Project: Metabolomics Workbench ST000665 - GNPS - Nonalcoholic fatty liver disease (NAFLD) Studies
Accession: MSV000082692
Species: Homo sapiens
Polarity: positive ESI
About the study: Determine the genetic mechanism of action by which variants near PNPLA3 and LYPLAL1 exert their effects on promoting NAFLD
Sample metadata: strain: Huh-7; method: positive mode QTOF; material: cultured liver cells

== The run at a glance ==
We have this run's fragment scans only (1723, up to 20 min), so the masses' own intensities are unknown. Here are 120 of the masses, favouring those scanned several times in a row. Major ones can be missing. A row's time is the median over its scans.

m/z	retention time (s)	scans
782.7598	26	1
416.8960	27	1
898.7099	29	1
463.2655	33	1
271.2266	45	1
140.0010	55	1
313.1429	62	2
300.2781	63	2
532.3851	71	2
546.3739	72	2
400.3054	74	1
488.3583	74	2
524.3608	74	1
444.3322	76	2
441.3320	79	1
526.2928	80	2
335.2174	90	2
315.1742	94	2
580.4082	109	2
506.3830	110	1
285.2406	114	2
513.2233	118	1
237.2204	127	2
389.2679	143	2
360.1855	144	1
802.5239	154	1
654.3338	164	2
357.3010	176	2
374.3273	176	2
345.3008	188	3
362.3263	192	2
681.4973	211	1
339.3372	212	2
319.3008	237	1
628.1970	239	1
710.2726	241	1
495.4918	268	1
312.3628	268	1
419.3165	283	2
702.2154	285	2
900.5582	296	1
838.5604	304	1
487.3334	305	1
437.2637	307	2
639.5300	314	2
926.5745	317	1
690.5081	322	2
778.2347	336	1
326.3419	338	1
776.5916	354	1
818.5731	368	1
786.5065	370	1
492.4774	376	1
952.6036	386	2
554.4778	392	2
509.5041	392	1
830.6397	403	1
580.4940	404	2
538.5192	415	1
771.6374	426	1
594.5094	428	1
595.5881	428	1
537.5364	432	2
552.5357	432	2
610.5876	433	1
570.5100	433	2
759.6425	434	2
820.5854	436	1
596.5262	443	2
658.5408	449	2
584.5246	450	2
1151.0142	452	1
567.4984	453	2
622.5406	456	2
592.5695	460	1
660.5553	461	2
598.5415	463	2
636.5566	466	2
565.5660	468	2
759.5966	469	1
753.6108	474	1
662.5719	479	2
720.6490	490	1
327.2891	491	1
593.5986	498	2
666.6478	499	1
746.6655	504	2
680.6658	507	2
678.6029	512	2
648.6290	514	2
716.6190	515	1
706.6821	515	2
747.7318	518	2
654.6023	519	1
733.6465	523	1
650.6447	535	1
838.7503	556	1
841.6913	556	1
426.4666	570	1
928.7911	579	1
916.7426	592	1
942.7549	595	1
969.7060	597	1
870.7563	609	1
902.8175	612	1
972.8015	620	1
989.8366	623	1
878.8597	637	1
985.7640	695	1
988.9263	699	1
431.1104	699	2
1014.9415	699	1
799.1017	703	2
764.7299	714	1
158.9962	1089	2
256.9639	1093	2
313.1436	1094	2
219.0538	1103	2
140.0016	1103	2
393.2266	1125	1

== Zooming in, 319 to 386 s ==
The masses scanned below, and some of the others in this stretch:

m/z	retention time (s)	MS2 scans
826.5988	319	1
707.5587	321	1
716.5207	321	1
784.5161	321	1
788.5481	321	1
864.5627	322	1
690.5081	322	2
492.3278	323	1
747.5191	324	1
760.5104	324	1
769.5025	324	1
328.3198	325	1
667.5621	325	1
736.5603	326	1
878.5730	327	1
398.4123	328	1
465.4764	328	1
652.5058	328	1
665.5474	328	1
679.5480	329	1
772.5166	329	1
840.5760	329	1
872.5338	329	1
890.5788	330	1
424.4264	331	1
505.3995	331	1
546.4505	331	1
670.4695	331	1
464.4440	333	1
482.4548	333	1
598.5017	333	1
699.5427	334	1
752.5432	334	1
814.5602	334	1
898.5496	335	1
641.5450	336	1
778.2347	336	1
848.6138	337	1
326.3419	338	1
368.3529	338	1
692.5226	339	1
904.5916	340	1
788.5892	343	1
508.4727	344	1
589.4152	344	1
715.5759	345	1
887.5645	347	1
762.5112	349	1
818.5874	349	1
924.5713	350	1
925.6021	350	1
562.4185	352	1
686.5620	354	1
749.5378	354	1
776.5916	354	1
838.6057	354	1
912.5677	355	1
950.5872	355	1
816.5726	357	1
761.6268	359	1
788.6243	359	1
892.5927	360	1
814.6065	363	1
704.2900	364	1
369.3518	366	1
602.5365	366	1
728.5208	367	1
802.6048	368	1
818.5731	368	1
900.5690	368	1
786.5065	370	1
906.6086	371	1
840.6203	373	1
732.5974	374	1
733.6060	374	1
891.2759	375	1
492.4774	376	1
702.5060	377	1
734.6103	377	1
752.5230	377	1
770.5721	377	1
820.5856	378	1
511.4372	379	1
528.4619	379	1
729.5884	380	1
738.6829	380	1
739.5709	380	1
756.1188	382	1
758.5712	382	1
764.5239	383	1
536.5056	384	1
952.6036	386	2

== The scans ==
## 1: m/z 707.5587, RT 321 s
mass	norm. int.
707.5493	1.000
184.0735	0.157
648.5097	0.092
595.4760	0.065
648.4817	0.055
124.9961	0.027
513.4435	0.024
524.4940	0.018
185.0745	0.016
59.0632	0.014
No confident formula. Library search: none.

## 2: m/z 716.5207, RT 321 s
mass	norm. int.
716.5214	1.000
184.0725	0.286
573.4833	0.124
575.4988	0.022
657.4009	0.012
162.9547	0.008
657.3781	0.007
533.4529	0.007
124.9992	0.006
Composition C39H75NO8P+; not identified further.
Peaks:
- m/z 184.0725 C5H15NO4P+
- m/z 716.5214 precursor

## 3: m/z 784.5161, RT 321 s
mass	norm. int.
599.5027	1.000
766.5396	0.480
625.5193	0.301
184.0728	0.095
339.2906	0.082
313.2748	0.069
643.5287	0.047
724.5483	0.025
Level 3: PS 36:4 | C42H74NO10P | [M+H]+.
Peaks:
- m/z 313.2748 C19H37O3+
- m/z 339.2906 C21H39O3+
- m/z 599.5027 C39H67O4+
- m/z 625.5193 C41H69O4+
- m/z 643.5287 C41H71O5+

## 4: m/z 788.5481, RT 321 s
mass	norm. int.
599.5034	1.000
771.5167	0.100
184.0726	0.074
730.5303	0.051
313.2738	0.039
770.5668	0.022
Level 3: PG 36:4 | C42H75O10P | [M+NH4]+. Sum composition; the individual chains are not resolved.
Peaks:
- m/z 599.5034 C39H67O4+
- m/z 771.5167 C42H76O10P+ loss of NH3

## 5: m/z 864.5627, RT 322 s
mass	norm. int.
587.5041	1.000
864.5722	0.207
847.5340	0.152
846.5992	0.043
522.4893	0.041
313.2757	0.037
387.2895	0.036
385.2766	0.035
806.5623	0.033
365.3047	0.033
PI 35:3, C44H79O13P, [M+NH4]+; phosphatidylinositol by its class-specific fragments.
Peaks:
- m/z 522.4893 C33H64NO3+
- m/z 587.5041 C38H67O4+
- m/z 847.5340 C44H80O13P+ loss of NH3

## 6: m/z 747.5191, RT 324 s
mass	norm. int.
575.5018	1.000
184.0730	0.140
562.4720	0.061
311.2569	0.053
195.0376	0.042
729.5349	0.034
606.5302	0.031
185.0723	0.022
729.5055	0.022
C40H76O10P+; most likely C40H75O10P as [M+H]+. No structure assigned. Likely class: Glycerophospholipids.
Peaks:
- m/z 311.2569 C19H35O3+
- m/z 575.5018 C37H67O4+

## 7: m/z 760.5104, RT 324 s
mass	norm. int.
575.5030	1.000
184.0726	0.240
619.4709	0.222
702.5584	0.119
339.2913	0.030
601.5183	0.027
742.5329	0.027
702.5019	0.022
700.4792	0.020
phosphatidylserine; PS 34:2; C40H74NO10P; [M+H]+.
Peaks:
- m/z 575.5030 C37H67O4+
- m/z 619.4709 C34H68O7P+

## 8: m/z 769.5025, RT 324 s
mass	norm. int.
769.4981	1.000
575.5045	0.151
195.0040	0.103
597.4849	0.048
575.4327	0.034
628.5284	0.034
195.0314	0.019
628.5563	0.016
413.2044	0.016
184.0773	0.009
Elutes with scan 6, and together they fit one molecule, C40H75O10P, as [M+H]+ there and [M+Na]+ here. The ion is then C40H75NaO10P+.
Peaks:
- m/z 195.0040 C3H9NaO6P+
- m/z 769.4981 precursor

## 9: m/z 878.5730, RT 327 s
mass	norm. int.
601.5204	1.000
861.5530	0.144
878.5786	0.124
C45H85NO13P+; most likely C45H81O13P as [M+NH4]+. No structure assigned. Likely class: Glycerophospholipids.
Peaks:
- m/z 601.5204 C39H69O4+
- m/z 861.5530 C45H82O13P+ loss of NH3
- m/z 878.5786 precursor

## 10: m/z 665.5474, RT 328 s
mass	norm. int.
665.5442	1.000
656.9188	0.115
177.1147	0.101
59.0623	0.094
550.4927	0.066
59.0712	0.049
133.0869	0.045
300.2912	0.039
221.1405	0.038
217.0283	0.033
Low-mass fragments fit 133.0869 C6H13O3+. Often a marker: 133.0869 (polyethylene glycol unit); isomers are possible. No confident formula. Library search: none.

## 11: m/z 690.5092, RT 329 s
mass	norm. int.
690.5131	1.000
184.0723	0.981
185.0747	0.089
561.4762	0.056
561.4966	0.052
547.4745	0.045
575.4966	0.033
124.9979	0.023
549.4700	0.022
PC 29:1, C37H72NO8P, [M+H]+; phosphatidylcholine by its class-specific fragments. Sum composition; the individual chains are not resolved.
Peaks:
- m/z 547.4745 C35H63O4+
- m/z 690.5131 precursor

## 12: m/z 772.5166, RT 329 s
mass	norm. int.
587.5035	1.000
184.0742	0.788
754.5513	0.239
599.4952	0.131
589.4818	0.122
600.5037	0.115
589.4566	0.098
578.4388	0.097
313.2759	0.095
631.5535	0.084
phosphatidylserine; PS 35:3; C41H74NO10P; [M+H]+.
Peaks:
- m/z 313.2759 C19H37O3+
- m/z 587.5035 C38H67O4+
- m/z 589.4818 C37H65O5+

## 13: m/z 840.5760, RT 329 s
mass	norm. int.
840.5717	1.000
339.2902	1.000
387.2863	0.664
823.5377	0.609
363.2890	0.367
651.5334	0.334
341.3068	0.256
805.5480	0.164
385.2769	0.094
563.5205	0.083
Composition C46H83NO10P+; not identified further.
Peaks:
- m/z 339.2902 C21H39O3+
- m/z 341.3068 C21H41O3+
- m/z 363.2890 C23H39O3+
- m/z 840.5717 precursor

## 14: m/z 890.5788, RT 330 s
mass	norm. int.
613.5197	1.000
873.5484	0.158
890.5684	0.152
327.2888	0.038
[M+NH4]+ of PI 37:4, C46H81O13P (rule-based lipid annotation).
Peaks:
- m/z 613.5197 C40H69O4+
- m/z 873.5484 C46H82O13P+ loss of NH3
- m/z 890.5684 precursor

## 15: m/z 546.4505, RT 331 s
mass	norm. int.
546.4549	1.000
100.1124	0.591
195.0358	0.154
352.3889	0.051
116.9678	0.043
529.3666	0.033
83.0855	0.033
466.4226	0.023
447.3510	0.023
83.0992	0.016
Low-mass fragments fit 100.1124 C6H14N+, 83.0855 C6H11+. No confident formula. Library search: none.

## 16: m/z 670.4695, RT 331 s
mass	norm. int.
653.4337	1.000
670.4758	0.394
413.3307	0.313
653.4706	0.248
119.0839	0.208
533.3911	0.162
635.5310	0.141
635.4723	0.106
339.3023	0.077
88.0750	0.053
Ion formula probably C40H64NO7+.

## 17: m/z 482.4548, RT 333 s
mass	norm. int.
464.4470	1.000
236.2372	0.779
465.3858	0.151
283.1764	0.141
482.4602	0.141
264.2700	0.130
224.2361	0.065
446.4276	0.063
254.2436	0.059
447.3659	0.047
Mass differences fit H2O to 464.4470. Candidate ion formulas, none certain: C30H60NO3+ 0.94. If right, neutral C30H59NO3, [M+H]+. If C30H60NO3+: assigned product ions: 464.4470 C30H58NO2+, 264.2700 C18H34N+, 236.2372 C16H30N+. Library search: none.

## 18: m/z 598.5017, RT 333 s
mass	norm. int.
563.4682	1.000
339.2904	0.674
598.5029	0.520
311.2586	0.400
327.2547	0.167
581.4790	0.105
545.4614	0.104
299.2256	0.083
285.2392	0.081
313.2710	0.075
C35H68NO6+; most likely C35H64O6 as [M+NH4]+. No structure assigned. Likely class: Glycerolipids.
Peaks:
- m/z 311.2586 C19H35O3+
- m/z 327.2547 C19H35O4+
- m/z 339.2904 C21H39O3+
- m/z 545.4614 C35H61O4+ loss of 2 H2O + NH3
- m/z 563.4682 C35H63O5+ loss of H2O + NH3
- m/z 581.4790 C35H65O6+ loss of NH3
- m/z 598.5029 precursor

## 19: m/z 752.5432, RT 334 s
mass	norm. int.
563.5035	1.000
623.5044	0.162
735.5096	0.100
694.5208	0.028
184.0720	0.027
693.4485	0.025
Fragments are those of a phosphatidylglycerol (or its isomer BMP). Mass fits PG 33:1, C39H75O10P, as [M+NH4]+. Only the total of carbons and double bonds is known.
Peaks:
- m/z 563.5035 C36H67O4+
- m/z 623.5044 C34H72O7P+

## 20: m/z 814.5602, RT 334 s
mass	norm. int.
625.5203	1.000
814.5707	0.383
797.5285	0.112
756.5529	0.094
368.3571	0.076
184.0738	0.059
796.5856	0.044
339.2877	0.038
Lipid: PG 38:5 (C44H77O10P, [M+NH4]+).
Peaks:
- m/z 756.5529 C42H79NO8P+ loss of C2H2O2
- m/z 814.5707 precursor

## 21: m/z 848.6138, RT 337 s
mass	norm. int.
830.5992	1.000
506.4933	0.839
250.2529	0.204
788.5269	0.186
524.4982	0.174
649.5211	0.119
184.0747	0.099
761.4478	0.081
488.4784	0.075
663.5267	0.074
C45H86NO13+; most likely C45H85NO13 as [M+H]+. No structure assigned. Likely class: Sphingolipids.
Peaks:
- m/z 250.2529 C17H32N+
- m/z 506.4933 C33H64NO2+
- m/z 788.5269 C42H76O13+•
- m/z 830.5992 C45H84NO12+ loss of H2O

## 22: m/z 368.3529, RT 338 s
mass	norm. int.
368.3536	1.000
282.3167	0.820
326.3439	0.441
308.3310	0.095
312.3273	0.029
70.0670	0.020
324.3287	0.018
Composition C23H46NO2+; not identified further.
Peaks:
- m/z 282.3167 C19H40N+ loss of C4H6O2
- m/z 308.3310 C21H42N+ loss of C2H4O2
- m/z 326.3439 C21H44NO+ loss of C2H2O
- m/z 368.3536 precursor

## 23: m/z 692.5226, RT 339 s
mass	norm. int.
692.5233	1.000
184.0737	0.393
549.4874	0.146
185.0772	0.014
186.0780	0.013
[M+H]+ of PC 29:0, C37H74NO8P (rule-based lipid annotation).
Peaks:
- m/z 184.0737 C5H15NO4P+
- m/z 549.4874 C35H65O4+
- m/z 692.5233 precursor

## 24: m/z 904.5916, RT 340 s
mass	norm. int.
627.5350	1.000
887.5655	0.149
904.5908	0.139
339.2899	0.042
C47H87NO13P+; most likely C47H83O13P as [M+NH4]+. No structure assigned.
Peaks:
- m/z 339.2899 C21H39O3+
- m/z 627.5350 C41H71O4+
- m/z 887.5655 C47H84O13P+ loss of NH3
- m/z 904.5908 precursor

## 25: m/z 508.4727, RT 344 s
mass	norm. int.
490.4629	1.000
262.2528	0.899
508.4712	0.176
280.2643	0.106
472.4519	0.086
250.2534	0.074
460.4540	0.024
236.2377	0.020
Tentatively the lipid Cer 32:2;O2 (C32H61NO3, [M+H]+).
Peaks:
- m/z 250.2534 C17H32N+
- m/z 262.2528 C18H32N+
- m/z 280.2643 C18H34NO+
- m/z 472.4519 C32H58NO+ loss of 2 H2O
- m/z 490.4629 C32H60NO2+ loss of H2O
- m/z 508.4712 precursor

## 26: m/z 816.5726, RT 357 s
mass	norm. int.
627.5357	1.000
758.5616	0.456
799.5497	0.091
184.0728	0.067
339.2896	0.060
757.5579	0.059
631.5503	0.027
phosphatidylglycerol (or its isomer BMP); PG 38:4; C44H79O10P; [M+NH4]+.
Peaks:
- m/z 339.2896 C21H39O3+
- m/z 627.5357 C41H71O4+
- m/z 799.5497 C44H80O10P+ loss of NH3

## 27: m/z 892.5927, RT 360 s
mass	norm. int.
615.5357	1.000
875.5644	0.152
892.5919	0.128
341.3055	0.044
Probably PI 37:3, C46H83O13P, as [M+NH4]+.
Peaks:
- m/z 341.3055 C21H41O3+
- m/z 615.5357 C40H71O4+
- m/z 875.5644 C46H84O13P+ loss of NH3
- m/z 892.5919 precursor

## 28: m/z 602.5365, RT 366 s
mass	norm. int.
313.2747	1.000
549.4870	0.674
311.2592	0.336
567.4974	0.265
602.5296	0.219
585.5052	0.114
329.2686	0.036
Ion formula probably C35H72NO6+.
Peaks:
- m/z 311.2592 C19H35O3+
- m/z 313.2747 C19H37O3+
- m/z 549.4870 C35H65O4+ loss of 2 H2O + NH3
- m/z 567.4974 C35H67O5+ loss of H2O + NH3
- m/z 602.5296 precursor

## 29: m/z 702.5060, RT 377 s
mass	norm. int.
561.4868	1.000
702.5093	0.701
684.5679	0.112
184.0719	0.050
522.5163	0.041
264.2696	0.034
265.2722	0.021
Composition C38H73NO8P+; not identified further. Likely class: Glycerophospholipids.
Peaks:
- m/z 561.4868 C36H65O4+
- m/z 702.5093 precursor

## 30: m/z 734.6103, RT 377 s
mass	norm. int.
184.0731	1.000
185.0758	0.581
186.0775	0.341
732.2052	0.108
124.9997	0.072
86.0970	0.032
C41H85NO7P+; most likely C41H84NO7P as [M+H]+. No structure assigned. Likely class: Glycerophospholipids.
Peaks:
- m/z 124.9997 C2H6O4P+
- m/z 184.0731 C5H15NO4P+
- m/z 186.0775 C8H12NO4+

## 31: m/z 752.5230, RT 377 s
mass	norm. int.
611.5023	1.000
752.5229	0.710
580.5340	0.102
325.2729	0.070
PE 37:5, C42H74NO8P, [M+H]+; phosphatidylethanolamine by its class-specific fragments.
Peaks:
- m/z 325.2729 C20H37O3+
- m/z 580.5340 C36H70NO4+
- m/z 752.5229 precursor

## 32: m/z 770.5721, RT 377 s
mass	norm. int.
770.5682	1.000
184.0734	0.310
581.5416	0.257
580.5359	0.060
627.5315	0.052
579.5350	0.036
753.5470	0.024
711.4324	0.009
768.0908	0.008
Level 4: C43H81NO8P+.
Peaks:
- m/z 184.0734 C5H15NO4P+
- m/z 579.5350 C37H71O4+
- m/z 753.5470 C43H78O8P+ loss of NH3
- m/z 770.5682 precursor

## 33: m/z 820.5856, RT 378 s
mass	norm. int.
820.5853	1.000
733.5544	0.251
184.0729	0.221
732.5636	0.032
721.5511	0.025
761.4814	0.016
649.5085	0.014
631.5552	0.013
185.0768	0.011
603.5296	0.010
Ion formula probably C47H83NO8P+.
Peaks:
- m/z 184.0729 C5H15NO4P+
- m/z 733.5544 C44H78O6P+ loss of C3H5NO2
- m/z 820.5853 precursor

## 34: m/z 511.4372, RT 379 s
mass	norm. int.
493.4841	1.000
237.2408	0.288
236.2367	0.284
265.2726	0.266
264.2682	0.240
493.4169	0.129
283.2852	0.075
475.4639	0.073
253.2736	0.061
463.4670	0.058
Ion formula probably C31H59O5+. Another ion of the same compound would help confirm this. Much of the strong signal is not assigned to this ion.

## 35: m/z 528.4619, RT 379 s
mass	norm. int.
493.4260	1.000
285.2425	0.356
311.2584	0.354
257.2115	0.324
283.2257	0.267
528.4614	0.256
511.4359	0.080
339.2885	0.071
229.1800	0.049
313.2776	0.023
Level 3: DG 28:1 | C31H58O5 | [M+NH4]+.
Peaks:
- m/z 229.1800 C13H25O3+
- m/z 257.2115 C15H29O3+
- m/z 283.2257 C17H31O3+
- m/z 285.2425 C17H33O3+
- m/z 311.2584 C19H35O3+
- m/z 339.2885 C21H39O3+
- m/z 493.4260 C31H57O4+ loss of H2O + NH3
- m/z 511.4359 C31H59O5+ loss of NH3
- m/z 528.4614 precursor

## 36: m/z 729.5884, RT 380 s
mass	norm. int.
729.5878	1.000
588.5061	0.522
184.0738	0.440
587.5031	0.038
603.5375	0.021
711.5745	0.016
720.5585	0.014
Level 3: SM 36:2;O2 | C41H81N2O6P | [M+H]+.
Peaks:
- m/z 184.0738 C5H15NO4P+
- m/z 729.5878 precursor

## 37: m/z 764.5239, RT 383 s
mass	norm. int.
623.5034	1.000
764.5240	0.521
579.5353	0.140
Composition C43H75NO8P+; not identified further.

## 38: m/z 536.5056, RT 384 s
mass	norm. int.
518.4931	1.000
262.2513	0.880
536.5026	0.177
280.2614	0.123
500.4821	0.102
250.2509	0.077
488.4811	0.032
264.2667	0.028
Ion formula probably C34H66NO3+. Another ion of the same compound would help confirm this.
Peaks:
- m/z 500.4821 C34H62NO+ loss of 2 H2O
- m/z 518.4931 C34H64NO2+ loss of H2O
- m/z 536.5026 precursor

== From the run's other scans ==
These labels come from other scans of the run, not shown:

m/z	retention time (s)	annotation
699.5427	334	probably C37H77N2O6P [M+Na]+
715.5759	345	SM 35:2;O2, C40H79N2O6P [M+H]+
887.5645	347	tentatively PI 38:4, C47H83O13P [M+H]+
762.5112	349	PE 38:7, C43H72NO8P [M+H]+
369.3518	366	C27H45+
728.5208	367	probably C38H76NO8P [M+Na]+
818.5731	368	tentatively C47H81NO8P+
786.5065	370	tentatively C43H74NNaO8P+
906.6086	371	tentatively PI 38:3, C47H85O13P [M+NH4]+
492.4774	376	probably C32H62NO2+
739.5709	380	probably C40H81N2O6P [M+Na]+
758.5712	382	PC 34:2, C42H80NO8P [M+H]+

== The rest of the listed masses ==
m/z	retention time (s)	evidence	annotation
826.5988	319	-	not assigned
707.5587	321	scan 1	not assigned
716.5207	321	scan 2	C39H75NO8P+
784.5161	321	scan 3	PS 36:4, C42H74NO10P [M+H]+
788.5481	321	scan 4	PG 36:4 or its isomer BMP, C42H75O10P [M+NH4]+
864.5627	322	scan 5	PI 35:3, C44H79O13P [M+NH4]+
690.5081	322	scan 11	PC 29:1, C37H72NO8P [M+H]+
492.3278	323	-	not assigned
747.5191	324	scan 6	probably C40H75O10P [M+H]+
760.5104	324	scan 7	PS 34:2, C40H74NO10P [M+H]+
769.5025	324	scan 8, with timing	probably [M+Na]+ of the molecule that gives 747.5191 (C40H75O10P)
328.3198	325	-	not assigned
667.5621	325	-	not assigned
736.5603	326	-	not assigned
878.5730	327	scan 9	probably C45H81O13P [M+NH4]+
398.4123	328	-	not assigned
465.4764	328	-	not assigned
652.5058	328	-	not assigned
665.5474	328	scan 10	not assigned
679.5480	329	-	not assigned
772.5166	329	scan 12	PS 35:3, C41H74NO10P [M+H]+
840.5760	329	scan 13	C46H83NO10P+
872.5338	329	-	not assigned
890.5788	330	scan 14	PI 37:4, C46H81O13P [M+NH4]+
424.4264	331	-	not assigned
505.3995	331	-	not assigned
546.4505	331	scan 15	not assigned
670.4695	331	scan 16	tentatively C40H64NO7+
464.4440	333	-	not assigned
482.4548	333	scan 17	not assigned
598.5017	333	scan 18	probably C35H64O6 [M+NH4]+
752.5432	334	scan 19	PG 33:1 or its isomer BMP, C39H75O10P [M+NH4]+
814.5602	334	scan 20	PG 38:5 or its isomer BMP, C44H77O10P [M+NH4]+
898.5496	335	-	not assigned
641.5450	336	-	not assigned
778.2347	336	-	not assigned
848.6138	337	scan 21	probably C45H85NO13 [M+H]+
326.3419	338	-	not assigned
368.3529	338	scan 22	C23H46NO2+
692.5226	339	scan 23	PC 29:0, C37H74NO8P [M+H]+
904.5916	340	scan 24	probably C47H83O13P [M+NH4]+
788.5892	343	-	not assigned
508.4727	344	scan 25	tentatively Cer 32:2;O2, C32H61NO3 [M+H]+
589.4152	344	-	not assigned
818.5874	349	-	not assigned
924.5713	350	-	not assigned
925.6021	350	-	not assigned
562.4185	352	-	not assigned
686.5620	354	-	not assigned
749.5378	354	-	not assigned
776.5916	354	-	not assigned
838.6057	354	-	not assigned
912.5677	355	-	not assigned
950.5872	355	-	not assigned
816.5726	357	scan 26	PG 38:4 or its isomer BMP, C44H79O10P [M+NH4]+
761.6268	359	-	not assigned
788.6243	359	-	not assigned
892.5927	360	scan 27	likely PI 37:3, C46H83O13P [M+NH4]+
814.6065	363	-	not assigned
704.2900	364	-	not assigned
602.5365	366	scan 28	tentatively C35H72NO6+
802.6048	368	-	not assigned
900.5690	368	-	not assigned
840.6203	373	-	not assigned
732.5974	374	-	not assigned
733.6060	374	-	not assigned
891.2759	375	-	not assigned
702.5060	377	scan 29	C38H73NO8P+
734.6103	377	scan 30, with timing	probably C41H84NO7P [M+H]+, though it may just be [M+NH4]+ of the molecule that gives 739.5709 (C40H81N2O6P)
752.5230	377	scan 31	PE 37:5, C42H74NO8P [M+H]+
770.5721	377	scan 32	C43H81NO8P+
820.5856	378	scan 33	tentatively C47H83NO8P+
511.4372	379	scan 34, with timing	probably [M+H]+ of the molecule that gives 528.4619 (DG 28:1)
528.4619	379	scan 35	DG 28:1, C31H58O5 [M+NH4]+
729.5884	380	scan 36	SM 36:2;O2, C41H81N2O6P [M+H]+
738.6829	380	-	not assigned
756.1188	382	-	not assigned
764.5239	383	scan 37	probably C43H75NO8P+
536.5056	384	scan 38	tentatively C34H66NO3+
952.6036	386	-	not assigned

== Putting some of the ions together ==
- At 324 s, 2 masses probably come from one molecule, C40H75O10P: 747.5191 [M+H]+ and 769.5025 [M+Na]+.
- At 379 s, 2 masses probably come from one molecule, DG 28:1 (C31H58O5): 528.4619 [M+NH4]+ and 511.4372 [M+H]+.